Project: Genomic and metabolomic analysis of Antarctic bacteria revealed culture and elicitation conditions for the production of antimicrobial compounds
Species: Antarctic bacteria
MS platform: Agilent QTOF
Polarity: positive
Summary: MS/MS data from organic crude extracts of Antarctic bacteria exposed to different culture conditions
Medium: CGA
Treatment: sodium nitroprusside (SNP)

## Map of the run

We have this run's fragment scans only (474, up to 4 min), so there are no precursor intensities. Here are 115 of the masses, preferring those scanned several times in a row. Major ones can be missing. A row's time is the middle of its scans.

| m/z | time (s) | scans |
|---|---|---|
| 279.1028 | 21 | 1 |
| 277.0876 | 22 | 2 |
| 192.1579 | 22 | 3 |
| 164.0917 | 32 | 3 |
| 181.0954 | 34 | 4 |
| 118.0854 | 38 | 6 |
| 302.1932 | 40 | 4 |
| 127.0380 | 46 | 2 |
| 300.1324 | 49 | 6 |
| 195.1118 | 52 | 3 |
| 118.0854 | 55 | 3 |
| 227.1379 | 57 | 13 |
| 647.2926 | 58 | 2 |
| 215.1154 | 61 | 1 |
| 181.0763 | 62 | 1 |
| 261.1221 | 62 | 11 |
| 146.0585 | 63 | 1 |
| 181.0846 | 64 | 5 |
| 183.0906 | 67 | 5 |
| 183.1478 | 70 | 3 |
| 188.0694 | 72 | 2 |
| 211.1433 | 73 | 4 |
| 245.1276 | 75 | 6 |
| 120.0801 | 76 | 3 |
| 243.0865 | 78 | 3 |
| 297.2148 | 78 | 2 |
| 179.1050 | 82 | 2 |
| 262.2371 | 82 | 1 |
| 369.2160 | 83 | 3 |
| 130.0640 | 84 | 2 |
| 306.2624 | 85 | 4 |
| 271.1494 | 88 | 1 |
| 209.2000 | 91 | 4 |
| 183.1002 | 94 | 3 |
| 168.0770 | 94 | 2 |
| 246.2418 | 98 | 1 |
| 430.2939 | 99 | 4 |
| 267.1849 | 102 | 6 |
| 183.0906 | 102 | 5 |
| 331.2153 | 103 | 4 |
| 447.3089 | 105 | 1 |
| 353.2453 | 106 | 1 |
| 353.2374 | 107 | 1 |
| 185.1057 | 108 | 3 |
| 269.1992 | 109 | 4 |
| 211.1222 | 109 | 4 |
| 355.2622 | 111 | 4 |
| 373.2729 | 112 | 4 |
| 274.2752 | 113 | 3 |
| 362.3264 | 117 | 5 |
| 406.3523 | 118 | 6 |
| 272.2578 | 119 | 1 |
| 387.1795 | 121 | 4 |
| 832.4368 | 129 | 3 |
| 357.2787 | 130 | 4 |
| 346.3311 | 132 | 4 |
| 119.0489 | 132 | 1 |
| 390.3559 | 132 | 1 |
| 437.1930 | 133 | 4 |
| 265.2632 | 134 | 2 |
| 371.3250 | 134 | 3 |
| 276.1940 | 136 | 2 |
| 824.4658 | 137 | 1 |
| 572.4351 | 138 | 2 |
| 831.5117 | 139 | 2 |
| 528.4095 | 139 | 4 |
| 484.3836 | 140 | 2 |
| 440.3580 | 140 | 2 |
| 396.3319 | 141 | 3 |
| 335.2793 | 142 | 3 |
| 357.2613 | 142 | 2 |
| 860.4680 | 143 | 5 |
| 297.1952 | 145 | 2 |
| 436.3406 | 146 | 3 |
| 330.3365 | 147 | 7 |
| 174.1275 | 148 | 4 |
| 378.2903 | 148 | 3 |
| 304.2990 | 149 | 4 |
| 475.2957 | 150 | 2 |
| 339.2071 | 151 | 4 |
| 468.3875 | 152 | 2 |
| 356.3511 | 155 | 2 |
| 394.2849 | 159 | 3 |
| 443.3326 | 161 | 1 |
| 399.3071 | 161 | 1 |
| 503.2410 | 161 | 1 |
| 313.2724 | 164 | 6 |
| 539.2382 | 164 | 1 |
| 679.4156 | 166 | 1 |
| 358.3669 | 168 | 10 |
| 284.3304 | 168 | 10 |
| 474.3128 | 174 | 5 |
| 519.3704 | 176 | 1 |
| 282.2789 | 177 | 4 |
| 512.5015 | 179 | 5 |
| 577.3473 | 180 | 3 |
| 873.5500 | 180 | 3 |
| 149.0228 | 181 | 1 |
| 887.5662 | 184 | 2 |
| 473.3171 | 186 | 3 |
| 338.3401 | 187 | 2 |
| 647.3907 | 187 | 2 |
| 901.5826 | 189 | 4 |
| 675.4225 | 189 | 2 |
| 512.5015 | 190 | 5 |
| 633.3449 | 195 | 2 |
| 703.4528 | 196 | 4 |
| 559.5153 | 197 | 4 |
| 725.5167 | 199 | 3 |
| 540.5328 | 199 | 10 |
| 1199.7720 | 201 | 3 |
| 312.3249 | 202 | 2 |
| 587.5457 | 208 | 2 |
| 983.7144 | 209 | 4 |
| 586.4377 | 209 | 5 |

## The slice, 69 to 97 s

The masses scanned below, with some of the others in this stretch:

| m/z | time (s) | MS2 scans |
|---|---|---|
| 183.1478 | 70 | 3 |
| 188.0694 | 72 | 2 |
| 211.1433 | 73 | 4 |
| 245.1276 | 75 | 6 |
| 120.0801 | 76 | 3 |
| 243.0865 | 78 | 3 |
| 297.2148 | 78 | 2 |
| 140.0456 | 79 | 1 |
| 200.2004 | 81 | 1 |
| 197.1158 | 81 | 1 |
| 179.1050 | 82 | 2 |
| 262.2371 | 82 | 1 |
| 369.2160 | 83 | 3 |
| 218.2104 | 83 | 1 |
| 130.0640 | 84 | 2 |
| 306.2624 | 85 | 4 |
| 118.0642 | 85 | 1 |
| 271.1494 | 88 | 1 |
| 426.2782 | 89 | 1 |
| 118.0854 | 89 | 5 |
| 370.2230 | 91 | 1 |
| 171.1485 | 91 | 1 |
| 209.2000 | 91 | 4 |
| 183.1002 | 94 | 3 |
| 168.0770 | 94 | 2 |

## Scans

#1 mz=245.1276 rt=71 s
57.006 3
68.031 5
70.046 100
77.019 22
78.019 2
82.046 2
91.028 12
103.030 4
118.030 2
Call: Ion formula probably C14H17N2O2+. This scan alone may not settle the call. Some main peaks are unassigned, so the spectrum may be mixed.

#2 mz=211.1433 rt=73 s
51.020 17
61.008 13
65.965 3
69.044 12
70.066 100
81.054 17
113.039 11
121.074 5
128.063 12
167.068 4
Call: Tentatively Cyclo(proline-leucine), CC(C)CC1NC(=O)C2CCCN2C1=O or a related isomer (C11H18N2O2, [M+H]+). Likely class: Carboxylic acids and derivatives.
Peak assignments: 113.039: C9H5+ | 70.066: C4H8N+ | 69.044: C3H5N2+

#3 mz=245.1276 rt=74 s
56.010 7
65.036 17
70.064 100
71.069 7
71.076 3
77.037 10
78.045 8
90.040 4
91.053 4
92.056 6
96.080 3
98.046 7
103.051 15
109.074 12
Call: Tentatively cyclo(L-Phe-D-Pro), O=C1NC(Cc2ccccc2)C(=O)N2CCCC12 or a related isomer (C14H16N2O2, [M+H]+).
Peak assignments: 103.051: C3H7N2O2+ | 91.053: C7H7+ | 77.037: C6H5+ | 70.064: C4H8N+

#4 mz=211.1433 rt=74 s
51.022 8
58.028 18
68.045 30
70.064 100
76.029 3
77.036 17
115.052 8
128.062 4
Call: Tentatively Cyclo(proline-leucine), CC(C)CC1NC(=O)C2CCCN2C1=O or a related isomer (C11H18N2O2, [M+H]+). Likely class: Carboxylic acids and derivatives.
Peak assignments: 70.064: C4H8N+ | 58.028: C2H4NO+ | 51.022: C4H3+

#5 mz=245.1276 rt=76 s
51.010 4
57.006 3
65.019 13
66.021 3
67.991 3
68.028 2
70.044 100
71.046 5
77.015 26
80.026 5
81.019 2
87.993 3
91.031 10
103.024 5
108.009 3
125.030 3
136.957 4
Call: Ion formula probably C14H17N2O2+. This scan alone may not settle the call. Some main peaks are unassigned, so the spectrum may be mixed.

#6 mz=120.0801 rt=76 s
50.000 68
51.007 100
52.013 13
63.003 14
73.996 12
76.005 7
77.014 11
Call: Ion formula probably C8H10N+. This scan alone may not settle the call. Some main peaks are unassigned, so the spectrum may be mixed.

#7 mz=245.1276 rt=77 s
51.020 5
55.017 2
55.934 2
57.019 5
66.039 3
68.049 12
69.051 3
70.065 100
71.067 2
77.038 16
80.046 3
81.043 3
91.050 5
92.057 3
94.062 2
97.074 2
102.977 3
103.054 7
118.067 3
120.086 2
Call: Tentatively cyclo(L-Phe-D-Pro), O=C1NC(Cc2ccccc2)C(=O)N2CCCC12 or a related isomer (C14H16N2O2, [M+H]+).
Peak assignments: 103.054: C8H7+ | 91.050: C2H7N2O2+ | 77.038: C6H5+ | 70.065: C4H8N+ | 68.049: C4H6N+

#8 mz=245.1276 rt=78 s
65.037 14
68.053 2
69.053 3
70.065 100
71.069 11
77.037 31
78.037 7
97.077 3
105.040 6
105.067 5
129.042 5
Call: Tentatively cyclo(L-Phe-D-Pro), O=C1NC(Cc2ccccc2)C(=O)N2CCCC12 or a related isomer (C14H16N2O2, [M+H]+).
Peak assignments: 77.037: C6H5+ | 70.065: C4H8N+ | 65.037: C5H5+

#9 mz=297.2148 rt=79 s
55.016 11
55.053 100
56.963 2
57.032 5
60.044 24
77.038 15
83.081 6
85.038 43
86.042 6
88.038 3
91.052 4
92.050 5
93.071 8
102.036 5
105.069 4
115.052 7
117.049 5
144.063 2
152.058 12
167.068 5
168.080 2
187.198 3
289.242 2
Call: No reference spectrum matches. Candidate ion formulas, none certain: C16H29N2O3+, score 0.44. Fragments with one fitting formula: 93.071 C7H9+, 85.038 C3H5N2O+, 60.044 C2H6NO+, 57.032 C3H5O+, 55.053 C4H7+, 55.016 C3H3O+.

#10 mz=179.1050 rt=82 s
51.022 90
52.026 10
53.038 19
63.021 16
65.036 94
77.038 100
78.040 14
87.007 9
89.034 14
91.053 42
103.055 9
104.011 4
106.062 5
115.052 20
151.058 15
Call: Likely formula C11H14O2 ([M+H]+, ion C11H15O2+). This scan alone may not settle the call.
Peak assignments: 103.055: C8H7+ (C3H8O2 lost) | 91.053: C7H7+ (C4H8O2 lost) | 77.038: C6H5+ | 53.038: C4H5+ | 51.022: C4H3+

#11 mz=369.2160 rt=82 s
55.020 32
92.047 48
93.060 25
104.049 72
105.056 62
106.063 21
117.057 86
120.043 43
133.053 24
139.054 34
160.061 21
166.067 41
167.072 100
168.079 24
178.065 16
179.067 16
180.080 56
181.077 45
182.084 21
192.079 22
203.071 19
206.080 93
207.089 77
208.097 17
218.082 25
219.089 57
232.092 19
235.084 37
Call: Likely formula C22H28N2O3 ([M+H]+, ion C22H29N2O3+).
Peak assignments: 218.082: C12H12NO3+ | 208.097: C11H14NO3+ | 207.089: C14H11N2+ | 206.080: C11H12NO3+ | 203.071: C12H11O3+ | 192.079: C14H10N+ | 181.077: C12H9N2+ | 180.080: C13H10N+ | 178.065: C13H8N+ | 139.054: C11H7+ | 120.043: C7H6NO+ | 106.063: C7H8N+ | 104.049: C7H6N+

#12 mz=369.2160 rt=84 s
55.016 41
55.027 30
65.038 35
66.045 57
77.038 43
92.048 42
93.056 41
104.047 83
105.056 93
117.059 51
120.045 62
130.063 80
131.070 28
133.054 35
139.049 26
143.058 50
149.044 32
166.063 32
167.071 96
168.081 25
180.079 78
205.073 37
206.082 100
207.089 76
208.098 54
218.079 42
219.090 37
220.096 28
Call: Likely formula C22H28N2O3 ([M+H]+, ion C22H29N2O3+). This scan alone may not settle the call.
Peak assignments: 220.096: C12H14NO3+ | 218.079: C12H12NO3+ | 207.089: C14H11N2+ | 206.082: C11H12NO3+ | 180.079: C13H10N+ | 168.081: C12H10N+ | 167.071: C9H11O3+ | 166.063: C12H8N+ | 139.049: C6H7N2O2+ | 131.070: C6H11O3+ | 130.063: C9H8N+ | 120.045: C7H6NO+ | 105.056: C4H9O3+ | 92.048: C6H6N+ | 77.038: C6H5+ | 65.038: C5H5+ | 55.016: C3H3O+

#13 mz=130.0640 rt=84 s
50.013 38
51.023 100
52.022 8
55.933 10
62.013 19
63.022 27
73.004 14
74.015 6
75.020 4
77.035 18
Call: The ion is C9H8N+. This scan alone may not settle the call.
Peak assignments: 63.022: C5H3+ (C4H5N lost) | 51.023: C4H3+ (C5H5N lost)

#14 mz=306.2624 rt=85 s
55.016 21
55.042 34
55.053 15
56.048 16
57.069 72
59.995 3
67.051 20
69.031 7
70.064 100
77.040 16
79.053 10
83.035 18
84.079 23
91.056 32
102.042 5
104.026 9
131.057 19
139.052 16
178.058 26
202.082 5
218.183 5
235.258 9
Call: Likely formula C16H35NO4 ([M+H]+, ion C16H36NO4+). This scan alone may not settle the call.
Peak assignments: 84.079: C5H10N+ | 79.053: C6H7+ | 70.064: C4H8N+ | 57.069: C4H9+ | 55.053: C4H7+ | 55.016: C3H3O+

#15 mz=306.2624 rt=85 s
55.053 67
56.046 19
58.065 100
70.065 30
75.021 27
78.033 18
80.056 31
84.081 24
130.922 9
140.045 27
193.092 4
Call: The ion is C16H36NO4+. This scan alone may not settle the call.
Peak assignments: 84.081: C5H10N+ | 78.033: C5H4N+ | 70.065: C4H8N+ | 58.065: C3H8N+ | 55.053: C4H7+

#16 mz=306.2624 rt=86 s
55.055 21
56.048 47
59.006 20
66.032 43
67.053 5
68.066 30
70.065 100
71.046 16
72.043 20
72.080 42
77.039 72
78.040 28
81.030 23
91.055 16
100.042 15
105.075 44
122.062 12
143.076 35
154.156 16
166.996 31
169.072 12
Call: The ion is C16H36NO4+. This scan alone may not settle the call.

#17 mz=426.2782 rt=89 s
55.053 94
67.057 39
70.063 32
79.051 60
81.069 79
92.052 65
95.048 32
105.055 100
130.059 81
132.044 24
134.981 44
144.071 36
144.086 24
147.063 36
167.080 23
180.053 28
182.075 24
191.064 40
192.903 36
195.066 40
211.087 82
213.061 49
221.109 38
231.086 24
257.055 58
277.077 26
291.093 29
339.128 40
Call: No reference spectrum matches. No formula scored well. Fragments with one fitting formula: 70.063 C4H8N+, 55.053 C4H7+. Possible markers: 70.063 (proline immonium).

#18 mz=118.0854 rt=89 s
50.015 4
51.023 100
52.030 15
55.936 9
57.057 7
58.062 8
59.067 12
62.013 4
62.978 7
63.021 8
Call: Ion formula probably C5H12NO2+.
Peak assignments: 51.023: C4H3+

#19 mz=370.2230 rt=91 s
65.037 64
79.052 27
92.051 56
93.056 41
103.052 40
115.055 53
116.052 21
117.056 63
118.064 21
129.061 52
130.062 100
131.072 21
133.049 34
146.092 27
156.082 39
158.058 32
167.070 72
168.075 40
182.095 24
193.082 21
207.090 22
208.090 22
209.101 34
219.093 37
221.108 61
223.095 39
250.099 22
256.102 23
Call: Ion formula probably C19H32NO6+. The call may need more than this one scan.
Peak assignments: 223.095: C12H15O4+ | 209.101: C8H17O6+ | 182.095: C13H12N+ | 167.070: C9H11O3+ | 133.049: C5H9O4+ | 117.056: C5H9O3+ | 115.055: C9H7+ | 65.037: C5H5+

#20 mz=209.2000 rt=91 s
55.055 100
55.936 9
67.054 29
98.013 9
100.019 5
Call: Likely formula C13H24N2 ([M+H]+, ion C13H25N2+).
Peak assignments: 67.054: C5H7+ | 55.055: C4H7+

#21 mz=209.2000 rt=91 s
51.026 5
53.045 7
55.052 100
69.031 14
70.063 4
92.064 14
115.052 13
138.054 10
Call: The ion is C13H25N2+. This scan alone may not settle the call.
Peak assignments: 55.052: C4H7+

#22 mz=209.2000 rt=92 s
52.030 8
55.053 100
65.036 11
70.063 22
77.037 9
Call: The ion is C13H25N2+. This scan alone may not settle the call.
Peak assignments: 77.037: C6H5+ | 70.063: C4H8N+ | 55.053: C4H7+

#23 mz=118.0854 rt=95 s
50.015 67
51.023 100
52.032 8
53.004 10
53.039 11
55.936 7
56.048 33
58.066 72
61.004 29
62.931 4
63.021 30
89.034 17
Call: Ion formula probably C5H12NO2+.
Peak assignments: 58.066: C3H8N+ (C2H4O2 lost) | 53.039: C4H5+ | 51.023: C4H3+

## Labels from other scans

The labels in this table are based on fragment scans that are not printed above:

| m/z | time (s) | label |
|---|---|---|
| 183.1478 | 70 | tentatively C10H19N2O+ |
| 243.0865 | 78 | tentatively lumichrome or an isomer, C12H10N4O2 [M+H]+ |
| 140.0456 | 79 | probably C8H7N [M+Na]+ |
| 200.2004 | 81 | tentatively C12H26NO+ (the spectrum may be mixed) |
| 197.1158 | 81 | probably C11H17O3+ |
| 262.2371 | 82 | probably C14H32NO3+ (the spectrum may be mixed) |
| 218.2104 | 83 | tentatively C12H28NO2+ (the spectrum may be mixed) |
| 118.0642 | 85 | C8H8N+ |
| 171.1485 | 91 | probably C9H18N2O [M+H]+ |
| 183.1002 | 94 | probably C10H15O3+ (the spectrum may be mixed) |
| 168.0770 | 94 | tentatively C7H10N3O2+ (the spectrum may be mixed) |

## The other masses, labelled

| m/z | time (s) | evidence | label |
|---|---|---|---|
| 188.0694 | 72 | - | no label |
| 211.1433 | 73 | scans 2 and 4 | tentatively Cyclo(proline-leucine) or an isomer, C11H18N2O2 [M+H]+ |
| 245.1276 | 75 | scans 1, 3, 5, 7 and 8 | tentatively cyclo(L-Phe-D-Pro) or an isomer, C14H16N2O2 [M+H]+ |
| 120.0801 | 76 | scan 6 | tentatively C8H10N+ (the spectrum may be mixed) |
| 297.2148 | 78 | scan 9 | no label |
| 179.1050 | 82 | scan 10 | probably C11H14O2 [M+H]+ |
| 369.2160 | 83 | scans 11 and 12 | probably C22H28N2O3 [M+H]+ |
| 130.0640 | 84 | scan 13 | probably C9H8N+ |
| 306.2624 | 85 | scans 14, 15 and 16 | probably C16H35NO4 [M+H]+ |
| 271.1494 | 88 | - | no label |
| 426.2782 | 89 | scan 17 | no label |
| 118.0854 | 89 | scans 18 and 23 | tentatively C5H12NO2+ |
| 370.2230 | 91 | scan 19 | tentatively C19H32NO6+ |
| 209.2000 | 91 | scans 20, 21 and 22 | probably C13H24N2 [M+H]+ |